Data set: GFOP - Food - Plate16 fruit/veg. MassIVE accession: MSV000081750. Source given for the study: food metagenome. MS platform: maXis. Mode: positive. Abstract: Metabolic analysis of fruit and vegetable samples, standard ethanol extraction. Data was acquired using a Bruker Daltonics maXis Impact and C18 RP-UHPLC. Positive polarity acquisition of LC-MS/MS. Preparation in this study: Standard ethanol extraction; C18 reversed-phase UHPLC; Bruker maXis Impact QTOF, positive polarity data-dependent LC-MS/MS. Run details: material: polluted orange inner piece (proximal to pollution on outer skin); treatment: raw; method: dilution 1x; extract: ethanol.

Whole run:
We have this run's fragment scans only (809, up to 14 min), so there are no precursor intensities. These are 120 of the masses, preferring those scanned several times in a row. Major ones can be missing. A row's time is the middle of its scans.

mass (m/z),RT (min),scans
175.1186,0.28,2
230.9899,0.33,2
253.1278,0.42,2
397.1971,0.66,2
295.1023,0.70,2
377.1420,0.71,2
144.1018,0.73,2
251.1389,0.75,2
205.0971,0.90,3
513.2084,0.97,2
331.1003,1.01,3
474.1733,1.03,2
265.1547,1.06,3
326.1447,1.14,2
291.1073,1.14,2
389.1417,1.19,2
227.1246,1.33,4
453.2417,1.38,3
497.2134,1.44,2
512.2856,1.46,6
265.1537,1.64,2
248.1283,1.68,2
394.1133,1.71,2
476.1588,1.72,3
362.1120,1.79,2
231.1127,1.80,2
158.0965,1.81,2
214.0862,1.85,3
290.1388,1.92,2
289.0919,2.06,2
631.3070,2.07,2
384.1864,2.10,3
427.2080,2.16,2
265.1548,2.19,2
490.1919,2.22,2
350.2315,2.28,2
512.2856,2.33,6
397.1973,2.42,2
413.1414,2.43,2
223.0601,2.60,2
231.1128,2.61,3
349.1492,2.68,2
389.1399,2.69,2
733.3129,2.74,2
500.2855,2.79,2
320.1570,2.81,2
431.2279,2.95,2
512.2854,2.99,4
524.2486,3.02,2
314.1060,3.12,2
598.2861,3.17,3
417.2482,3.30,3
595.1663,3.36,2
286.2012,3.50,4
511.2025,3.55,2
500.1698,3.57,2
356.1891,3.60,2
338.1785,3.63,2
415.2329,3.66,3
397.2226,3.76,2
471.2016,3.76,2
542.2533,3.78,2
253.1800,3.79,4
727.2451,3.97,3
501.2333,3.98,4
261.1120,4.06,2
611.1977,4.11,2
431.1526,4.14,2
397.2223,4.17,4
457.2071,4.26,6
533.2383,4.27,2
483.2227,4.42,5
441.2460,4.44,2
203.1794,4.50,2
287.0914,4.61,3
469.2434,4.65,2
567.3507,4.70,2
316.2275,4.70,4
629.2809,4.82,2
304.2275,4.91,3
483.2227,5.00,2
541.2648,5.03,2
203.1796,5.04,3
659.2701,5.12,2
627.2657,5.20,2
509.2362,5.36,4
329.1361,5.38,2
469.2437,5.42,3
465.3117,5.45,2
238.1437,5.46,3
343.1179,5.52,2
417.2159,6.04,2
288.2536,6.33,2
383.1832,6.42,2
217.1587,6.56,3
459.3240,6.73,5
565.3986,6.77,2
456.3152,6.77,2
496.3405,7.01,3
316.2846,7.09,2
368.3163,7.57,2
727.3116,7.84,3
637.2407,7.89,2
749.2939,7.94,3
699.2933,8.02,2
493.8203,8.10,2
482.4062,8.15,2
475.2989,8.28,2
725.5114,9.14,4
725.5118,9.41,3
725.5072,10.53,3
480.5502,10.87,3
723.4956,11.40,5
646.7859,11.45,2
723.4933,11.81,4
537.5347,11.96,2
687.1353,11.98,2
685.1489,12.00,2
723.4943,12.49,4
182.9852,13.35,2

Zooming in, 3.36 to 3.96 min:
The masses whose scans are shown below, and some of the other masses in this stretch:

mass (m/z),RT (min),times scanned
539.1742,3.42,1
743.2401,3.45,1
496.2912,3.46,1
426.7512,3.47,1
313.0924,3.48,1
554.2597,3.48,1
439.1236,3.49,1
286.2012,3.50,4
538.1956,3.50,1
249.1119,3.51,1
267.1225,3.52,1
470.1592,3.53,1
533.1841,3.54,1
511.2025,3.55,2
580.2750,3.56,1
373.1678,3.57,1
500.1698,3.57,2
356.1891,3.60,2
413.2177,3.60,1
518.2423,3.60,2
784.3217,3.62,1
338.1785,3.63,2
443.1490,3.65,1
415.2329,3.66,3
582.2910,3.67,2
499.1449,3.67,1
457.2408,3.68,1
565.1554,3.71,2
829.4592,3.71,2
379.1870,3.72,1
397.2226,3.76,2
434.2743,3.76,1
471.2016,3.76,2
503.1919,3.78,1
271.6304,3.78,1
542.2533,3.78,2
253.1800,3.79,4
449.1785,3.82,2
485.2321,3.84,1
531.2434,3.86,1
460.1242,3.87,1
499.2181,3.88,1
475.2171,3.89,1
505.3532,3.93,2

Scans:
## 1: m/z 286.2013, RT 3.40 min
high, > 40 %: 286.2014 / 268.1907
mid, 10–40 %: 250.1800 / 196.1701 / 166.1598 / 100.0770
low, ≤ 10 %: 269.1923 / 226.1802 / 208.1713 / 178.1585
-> The ion is C15H28NO4+. Confidence 0.98.

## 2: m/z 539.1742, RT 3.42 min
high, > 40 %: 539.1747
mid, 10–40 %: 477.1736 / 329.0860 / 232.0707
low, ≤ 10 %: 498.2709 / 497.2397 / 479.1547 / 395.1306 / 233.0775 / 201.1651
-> Tentatively COc1cc(C=CCO)cc(OC)c1OC1OC(COC(=O)CC(C)(O)CC(=O)O)C(O)C(O)C1O or a related isomer (C23H32O13, [M+Na]+). Confidence 0.51.

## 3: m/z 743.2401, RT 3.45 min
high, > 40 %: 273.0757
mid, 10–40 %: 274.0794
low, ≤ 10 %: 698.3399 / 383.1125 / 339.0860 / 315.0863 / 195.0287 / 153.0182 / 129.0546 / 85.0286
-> C33H43O19+; most likely C33H42O19 as [M+H]+. No structure assigned. Confidence 0.97.

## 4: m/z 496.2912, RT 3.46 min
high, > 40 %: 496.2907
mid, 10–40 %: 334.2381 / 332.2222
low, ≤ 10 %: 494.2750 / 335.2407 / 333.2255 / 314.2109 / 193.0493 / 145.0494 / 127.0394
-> Mass differences fit C6H10O5 to 334.2381. Fragments with one fitting formula: 127.0394 C6H7O3+.

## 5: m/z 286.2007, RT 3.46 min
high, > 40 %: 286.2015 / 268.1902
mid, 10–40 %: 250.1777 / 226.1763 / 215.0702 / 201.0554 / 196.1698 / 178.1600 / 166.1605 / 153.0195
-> The ion is C15H28NO4+. Confidence 0.98.

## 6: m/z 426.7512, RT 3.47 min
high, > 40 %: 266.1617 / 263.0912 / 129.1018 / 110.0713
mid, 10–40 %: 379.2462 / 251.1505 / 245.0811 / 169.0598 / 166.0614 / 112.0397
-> Fragments with one fitting formula: 129.1018 C6H13N2O+, 112.0397 C5H6NO2+, 110.0713 C5H8N3+. Commonly read as 110.0713 (histidine immonium), though other structures fit.

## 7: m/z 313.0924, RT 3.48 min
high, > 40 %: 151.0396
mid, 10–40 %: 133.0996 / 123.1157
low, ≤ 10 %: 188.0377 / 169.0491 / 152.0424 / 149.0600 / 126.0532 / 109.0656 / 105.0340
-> Ion formula probably C14H17O8+. Confidence 0.52.

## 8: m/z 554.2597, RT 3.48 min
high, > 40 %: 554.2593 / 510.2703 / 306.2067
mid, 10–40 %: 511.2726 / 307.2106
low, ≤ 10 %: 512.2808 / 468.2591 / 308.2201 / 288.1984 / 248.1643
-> Ion formula probably C27H40NO11+. Confidence 0.79.

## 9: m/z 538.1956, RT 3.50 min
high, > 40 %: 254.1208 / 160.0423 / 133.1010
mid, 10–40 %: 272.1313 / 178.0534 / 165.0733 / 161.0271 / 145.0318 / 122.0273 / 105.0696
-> Fragments with one fitting formula: 133.1010 C10H13+, 105.0696 C8H9+.

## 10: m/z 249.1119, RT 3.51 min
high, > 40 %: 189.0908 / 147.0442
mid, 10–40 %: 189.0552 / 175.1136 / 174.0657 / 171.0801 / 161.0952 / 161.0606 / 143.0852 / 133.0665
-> The ion is C14H17O4+. Confidence 1.00.
Ranked candidates:
11% 3-(7-hydroxy-2,2-dimethylchromen-6-yl)propanoic acid, CC1(C)C=Cc2cc(CCC(=O)O)c(O)cc2O1 as [M+H]+
3% CC(C)(O)C1Cc2c(ccc(CCC(=O)O)c2O)O1 as [M+H-H2O]+
86% not listed

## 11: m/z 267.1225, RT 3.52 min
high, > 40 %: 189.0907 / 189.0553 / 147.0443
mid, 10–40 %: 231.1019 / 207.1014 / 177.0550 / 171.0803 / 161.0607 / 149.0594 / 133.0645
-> C14H19O5+; most likely C14H18O5 as [M+H]+. No structure assigned. Confidence 0.94.
Ranked candidates for C14H18O5 [M+H]+:
26% CC(C)(O)C1Cc2c(ccc(CCC(=O)O)c2O)O1
20% CC(C)(O)C1Cc2ccc(CCC(=O)O)c(O)c2O1
4% CC(C)(O)C1Cc2cc(CCC(=O)O)c(O)cc2O1 (in silico)
4% CC1(C)Oc2cc(O)c(CCC(=O)O)cc2CC1O
46% not listed

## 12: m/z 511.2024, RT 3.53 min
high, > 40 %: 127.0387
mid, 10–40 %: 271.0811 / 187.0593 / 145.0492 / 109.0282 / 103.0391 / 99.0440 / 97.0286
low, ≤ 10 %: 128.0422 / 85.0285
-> The ion is C21H35O14+. Confidence 0.97.

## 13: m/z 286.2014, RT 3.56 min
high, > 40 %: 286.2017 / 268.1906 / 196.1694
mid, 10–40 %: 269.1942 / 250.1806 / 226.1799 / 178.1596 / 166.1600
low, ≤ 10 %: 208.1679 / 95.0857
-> The ion is C15H28NO4+. Confidence 0.98.

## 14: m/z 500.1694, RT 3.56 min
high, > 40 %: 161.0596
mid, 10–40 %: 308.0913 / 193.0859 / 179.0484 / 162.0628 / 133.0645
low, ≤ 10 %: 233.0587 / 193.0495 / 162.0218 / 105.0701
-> Tentatively S-sinapylglutathione, COc1cc(C=CCSCC(NC(=O)CCC(N)C(=O)O)C(=O)NCC(=O)O)cc(OC)c1O or a related isomer (C21H29N3O9S, [M+H]+). Confidence 0.50.
Ranked candidates for C21H29N3O9S [M+H]+:
43% S-sinapylglutathione, COc1cc(C=CCSCC(NC(=O)CCC(N)C(=O)O)C(=O)NCC(=O)O)cc(OC)c1O
6% sinapyl-glutathione, COc1cc(C=CCNC(CCC(=O)NC(CS)C(=O)NCC(=O)O)C(=O)O)cc(OC)c1O
51% not listed

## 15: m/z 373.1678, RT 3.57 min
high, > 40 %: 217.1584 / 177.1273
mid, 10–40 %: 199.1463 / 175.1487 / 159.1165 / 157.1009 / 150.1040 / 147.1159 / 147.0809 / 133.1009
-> Candidate ion formulas, none certain: C20H26N2O3P+, score 0.37. Fragments with one fitting formula: 159.1165 C12H15+, 157.1009 C12H13+, 133.1009 C10H13+.

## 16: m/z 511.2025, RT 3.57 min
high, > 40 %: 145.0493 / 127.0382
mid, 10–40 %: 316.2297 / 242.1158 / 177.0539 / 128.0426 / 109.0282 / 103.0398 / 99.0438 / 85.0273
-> The ion is C21H35O14+. Confidence 0.95.

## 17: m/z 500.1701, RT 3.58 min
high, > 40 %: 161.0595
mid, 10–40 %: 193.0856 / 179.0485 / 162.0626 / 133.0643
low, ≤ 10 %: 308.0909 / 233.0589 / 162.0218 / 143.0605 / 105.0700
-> Tentatively S-sinapylglutathione, COc1cc(C=CCSCC(NC(=O)CCC(N)C(=O)O)C(=O)NCC(=O)O)cc(OC)c1O or a related isomer (C21H29N3O9S, [M+H]+). Confidence 0.50.
Ranked candidates for C21H29N3O9S [M+H]+:
43% S-sinapylglutathione, COc1cc(C=CCSCC(NC(=O)CCC(N)C(=O)O)C(=O)NCC(=O)O)cc(OC)c1O
6% sinapyl-glutathione, COc1cc(C=CCNC(CCC(=O)NC(CS)C(=O)NCC(=O)O)C(=O)O)cc(OC)c1O
51% not listed

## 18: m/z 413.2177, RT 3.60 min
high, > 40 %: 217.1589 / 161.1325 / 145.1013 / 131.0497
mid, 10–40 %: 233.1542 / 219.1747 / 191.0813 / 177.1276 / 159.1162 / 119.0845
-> Ion formula probably C21H33O8+. Confidence 0.51.

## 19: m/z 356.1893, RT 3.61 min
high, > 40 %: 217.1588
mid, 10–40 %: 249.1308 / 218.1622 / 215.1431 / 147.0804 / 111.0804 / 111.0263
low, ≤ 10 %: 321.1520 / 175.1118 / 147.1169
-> The ion is C18H30NO4S+. Confidence 0.93.

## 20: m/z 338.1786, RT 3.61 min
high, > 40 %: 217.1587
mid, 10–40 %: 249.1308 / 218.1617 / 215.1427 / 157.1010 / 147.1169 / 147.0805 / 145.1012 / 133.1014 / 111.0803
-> The ion is C18H28NO3S+. Confidence 0.98.

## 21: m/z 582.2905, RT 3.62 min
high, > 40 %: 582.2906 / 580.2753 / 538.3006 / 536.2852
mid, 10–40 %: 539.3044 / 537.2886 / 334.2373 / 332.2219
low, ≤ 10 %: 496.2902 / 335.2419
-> Mass differences fit CO2 to 538.3006, CH2O2 to 536.2852.

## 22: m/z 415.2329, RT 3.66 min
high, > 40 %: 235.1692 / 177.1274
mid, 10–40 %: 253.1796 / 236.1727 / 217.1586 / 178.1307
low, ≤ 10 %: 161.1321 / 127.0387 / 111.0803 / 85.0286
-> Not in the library, but it fragments like a known compound (CC(=O)CCC1=C(C)C(OC2OC(CO)C(O)C(O)C2O)C(O)CC1(C)C) offset by +26.0157 = +C2H2. Ion C21H35O8+, neutral C21H34O8. The scaffold is a hypothesis.

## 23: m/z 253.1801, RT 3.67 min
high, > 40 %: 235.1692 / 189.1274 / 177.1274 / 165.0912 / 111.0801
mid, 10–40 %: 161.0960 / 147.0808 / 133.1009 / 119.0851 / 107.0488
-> The ion is C15H25O3+. Confidence 1.00.

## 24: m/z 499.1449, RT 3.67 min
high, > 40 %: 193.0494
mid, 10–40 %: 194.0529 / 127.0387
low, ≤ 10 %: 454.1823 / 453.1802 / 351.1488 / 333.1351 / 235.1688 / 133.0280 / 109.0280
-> Tentatively COc1cc(OC2OC(COC(=O)c3cc(O)c(O)c(O)c3)C(O)C(O)C2O)cc(OC)c1OC or a related isomer (C22H26O13, [M+H]+). Confidence 0.52. Class: Organooxygen compounds. A better scan would help confirm this.
Ranked candidates for C22H26O13 [M+H]+:
39% COc1cc(OC2OC(COC(=O)c3cc(O)c(O)c(O)c3)C(O)C(O)C2O)cc(OC)c1OC
3% COc1cc(OC)c(OC2OC(COC(=O)c3cc(O)c(O)c(O)c3)C(O)C(O)C2O)c(OC)c1
58% not listed

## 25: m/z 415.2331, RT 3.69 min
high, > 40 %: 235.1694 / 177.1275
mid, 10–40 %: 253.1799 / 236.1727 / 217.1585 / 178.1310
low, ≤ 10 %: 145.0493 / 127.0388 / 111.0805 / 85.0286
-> Level 3: related to the [M+H]+ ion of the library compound, CC(=O)CCC1=C(C)C(OC2OC(CO)C(O)C(O)C2O)C(O)CC1(C)C, with +C2H2 (+26.0157 Da). So [M+H]+ of C21H34O8. The link is tentative.

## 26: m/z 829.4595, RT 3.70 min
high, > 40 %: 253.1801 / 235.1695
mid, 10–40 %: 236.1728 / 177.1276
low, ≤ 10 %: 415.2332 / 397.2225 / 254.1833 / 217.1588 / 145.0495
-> Comes out with scan 25, and together they fit one molecule, C21H34O8, as [M+H]+ there and [2M+H]+ here. The ion is then C42H69O16+.

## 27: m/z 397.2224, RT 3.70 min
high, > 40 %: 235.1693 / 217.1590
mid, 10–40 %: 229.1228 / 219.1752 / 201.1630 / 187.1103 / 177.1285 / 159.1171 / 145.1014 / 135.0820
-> C21H33O7+; most likely C21H32O7 as [M+H]+. No structure assigned. Confidence 0.92.

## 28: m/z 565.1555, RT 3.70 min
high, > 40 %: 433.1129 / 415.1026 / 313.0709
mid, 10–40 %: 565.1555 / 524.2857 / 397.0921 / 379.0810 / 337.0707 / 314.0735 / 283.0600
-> C26H29O14+; most likely C26H28O14 as [M+H]+. No structure assigned. Confidence 0.99. Class: Flavonoids.
Ranked candidates for C26H28O14 [M+H]+:
10% Isovitexin 2''-O-arabinoside, O=c1cc(-c2ccc(O)cc2)oc2cc(O)c(C3OC(CO)C(O)C(O)C3OC3OCC(O)C(O)C3O)c(O)c12
6% O=c1cc(-c2ccc(O)cc2)oc2c(C3OC(CO)C(O)C(O)C3OC3OCC(O)C(O)C3O)c(O)cc(O)c12
4% O=c1cc(-c2ccc(O)cc2)oc2c(C3OC(CO)C(O)C(O)C3OC3OC(CO)C(O)C3O)c(O)cc(O)c12
80% not listed

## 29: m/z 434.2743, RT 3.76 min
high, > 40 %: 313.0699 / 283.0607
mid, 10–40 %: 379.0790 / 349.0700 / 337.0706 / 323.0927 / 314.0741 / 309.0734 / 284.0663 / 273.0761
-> No annotation.

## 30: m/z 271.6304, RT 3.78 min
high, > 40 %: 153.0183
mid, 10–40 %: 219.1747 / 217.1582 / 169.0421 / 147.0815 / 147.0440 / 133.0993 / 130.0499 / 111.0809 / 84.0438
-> Unassigned.

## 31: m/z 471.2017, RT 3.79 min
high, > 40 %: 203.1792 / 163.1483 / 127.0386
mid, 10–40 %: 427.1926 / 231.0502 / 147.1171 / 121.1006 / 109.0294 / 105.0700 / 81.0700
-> Ion formula probably C26H31O8+. Confidence 0.73.

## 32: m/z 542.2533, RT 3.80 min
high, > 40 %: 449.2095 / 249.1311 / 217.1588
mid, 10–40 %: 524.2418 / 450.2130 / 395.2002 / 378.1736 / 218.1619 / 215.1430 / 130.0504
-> C25H40N3O8S+; most likely C25H39N3O8S as [M+H]+. No structure assigned. Confidence 0.92.

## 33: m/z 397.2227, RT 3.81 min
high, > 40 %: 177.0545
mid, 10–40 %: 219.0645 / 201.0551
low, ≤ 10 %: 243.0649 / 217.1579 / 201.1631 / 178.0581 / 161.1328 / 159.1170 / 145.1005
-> C21H33O7+; most likely C21H32O7 as [M+H]+. No structure assigned. A better scan would help confirm this. Confidence 0.87.

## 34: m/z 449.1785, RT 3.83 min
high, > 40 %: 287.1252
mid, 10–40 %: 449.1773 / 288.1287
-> C21H30NaO9+; most likely C21H30O9 as [M+Na]+. No structure assigned. Confidence 0.93.

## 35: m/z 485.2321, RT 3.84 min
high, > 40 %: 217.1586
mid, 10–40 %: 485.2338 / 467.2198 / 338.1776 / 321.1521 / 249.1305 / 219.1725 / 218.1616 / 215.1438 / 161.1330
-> No confident match or formula.

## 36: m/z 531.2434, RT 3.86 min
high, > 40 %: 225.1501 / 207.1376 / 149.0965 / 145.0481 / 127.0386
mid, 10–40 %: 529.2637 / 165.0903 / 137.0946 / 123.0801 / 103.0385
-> Ion formula probably C25H39O12+. Confidence 0.81.
Ranked candidates for C25H38O12 [M+H]+:
38% CC1=CC(=O)CC(C)(C)C1(O)C=CC(C)OC1OC(COC(=O)CC(C)(O)CC(=O)O)C(O)C(O)C1O
62% not listed

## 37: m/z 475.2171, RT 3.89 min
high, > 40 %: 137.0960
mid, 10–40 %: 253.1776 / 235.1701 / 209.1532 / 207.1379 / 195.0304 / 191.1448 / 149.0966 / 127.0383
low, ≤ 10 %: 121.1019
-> C22H35O11+; most likely C22H34O11 as [M+H]+. No structure assigned. Confidence 0.81.

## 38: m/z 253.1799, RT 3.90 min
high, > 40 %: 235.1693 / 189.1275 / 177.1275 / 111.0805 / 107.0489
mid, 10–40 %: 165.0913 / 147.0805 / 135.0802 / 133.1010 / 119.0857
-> The ion is C15H25O3+. Confidence 1.00.

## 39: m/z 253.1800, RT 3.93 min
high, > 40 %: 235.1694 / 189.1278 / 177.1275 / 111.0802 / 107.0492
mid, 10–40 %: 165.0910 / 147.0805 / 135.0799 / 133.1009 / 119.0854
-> The ion is C15H25O3+. Confidence 1.00.

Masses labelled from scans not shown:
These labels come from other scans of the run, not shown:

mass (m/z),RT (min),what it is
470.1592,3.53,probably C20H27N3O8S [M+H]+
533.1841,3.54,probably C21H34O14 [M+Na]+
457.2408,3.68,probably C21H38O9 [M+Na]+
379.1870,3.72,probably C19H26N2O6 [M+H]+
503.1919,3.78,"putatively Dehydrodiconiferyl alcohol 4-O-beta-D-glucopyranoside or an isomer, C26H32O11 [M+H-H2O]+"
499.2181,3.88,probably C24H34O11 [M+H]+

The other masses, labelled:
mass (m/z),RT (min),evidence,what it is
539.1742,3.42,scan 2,"tentatively COc1cc(C=CCO)cc(OC)c1OC1OC(COC(=O)CC(C)(O)CC(=O)O)C(O)C(O)C1O or an isomer, C23H32O13 [M+Na]+"
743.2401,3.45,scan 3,probably C33H42O19 [M+H]+
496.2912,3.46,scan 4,unlabelled
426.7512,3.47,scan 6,unlabelled
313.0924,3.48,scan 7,tentatively C14H17O8+
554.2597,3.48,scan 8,tentatively C27H40NO11+
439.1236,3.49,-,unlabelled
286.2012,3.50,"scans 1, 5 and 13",C15H28NO4+
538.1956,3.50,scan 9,unlabelled
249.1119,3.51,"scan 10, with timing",probably [M+H-H2O]+ of the molecule that gives 267.1225 (C14H18O5)
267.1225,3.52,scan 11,probably C14H18O5 [M+H]+
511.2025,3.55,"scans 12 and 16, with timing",probably [M+H]+ of the molecule that gives 533.1841 (C21H34O14)
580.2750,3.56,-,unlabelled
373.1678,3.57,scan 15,unlabelled
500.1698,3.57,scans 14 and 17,"tentatively S-sinapylglutathione or an isomer, C21H29N3O9S [M+H]+"
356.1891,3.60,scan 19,C18H30NO4S+
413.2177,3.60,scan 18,tentatively C21H33O8+
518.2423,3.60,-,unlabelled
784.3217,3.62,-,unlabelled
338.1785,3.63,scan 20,C18H28NO3S+
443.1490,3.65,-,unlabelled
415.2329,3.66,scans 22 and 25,probably C21H34O8 [M+H]+
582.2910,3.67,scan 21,unlabelled
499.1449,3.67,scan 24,"tentatively COc1cc(OC2OC(COC(=O)c3cc(O)c(O)c(O)c3)C(O)C(O)C2O)cc(OC)c1OC or an isomer, C22H26O13 [M+H]+"
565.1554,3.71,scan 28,probably C26H28O14 [M+H]+
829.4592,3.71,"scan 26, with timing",probably [2M+H]+ of the molecule that gives 415.2329 (C21H34O8)
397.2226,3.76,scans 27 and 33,probably C21H32O7 [M+H]+
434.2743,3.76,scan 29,unlabelled
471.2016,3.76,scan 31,tentatively C26H31O8+
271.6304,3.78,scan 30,unlabelled
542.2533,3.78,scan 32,probably C25H39N3O8S [M+H]+
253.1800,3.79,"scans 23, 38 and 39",C15H25O3+
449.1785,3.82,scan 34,probably C21H30O9 [M+Na]+
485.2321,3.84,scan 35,unlabelled
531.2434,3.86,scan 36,tentatively C25H39O12+
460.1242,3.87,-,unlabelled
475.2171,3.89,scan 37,probably C22H34O11 [M+H]+
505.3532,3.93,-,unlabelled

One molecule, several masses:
- At 3.52 min, 2 masses probably come from one molecule, C14H18O5: 267.1225 [M+H]+ and 249.1119 [M+H-H2O]+.
- At 3.54 min, 2 masses probably come from one molecule, C21H34O14: 533.1841 [M+Na]+ and 511.2025 [M+H]+.
- At 3.66 min, 2 masses probably come from one molecule, C21H34O8: 415.2329 [M+H]+ and 829.4592 [2M+H]+.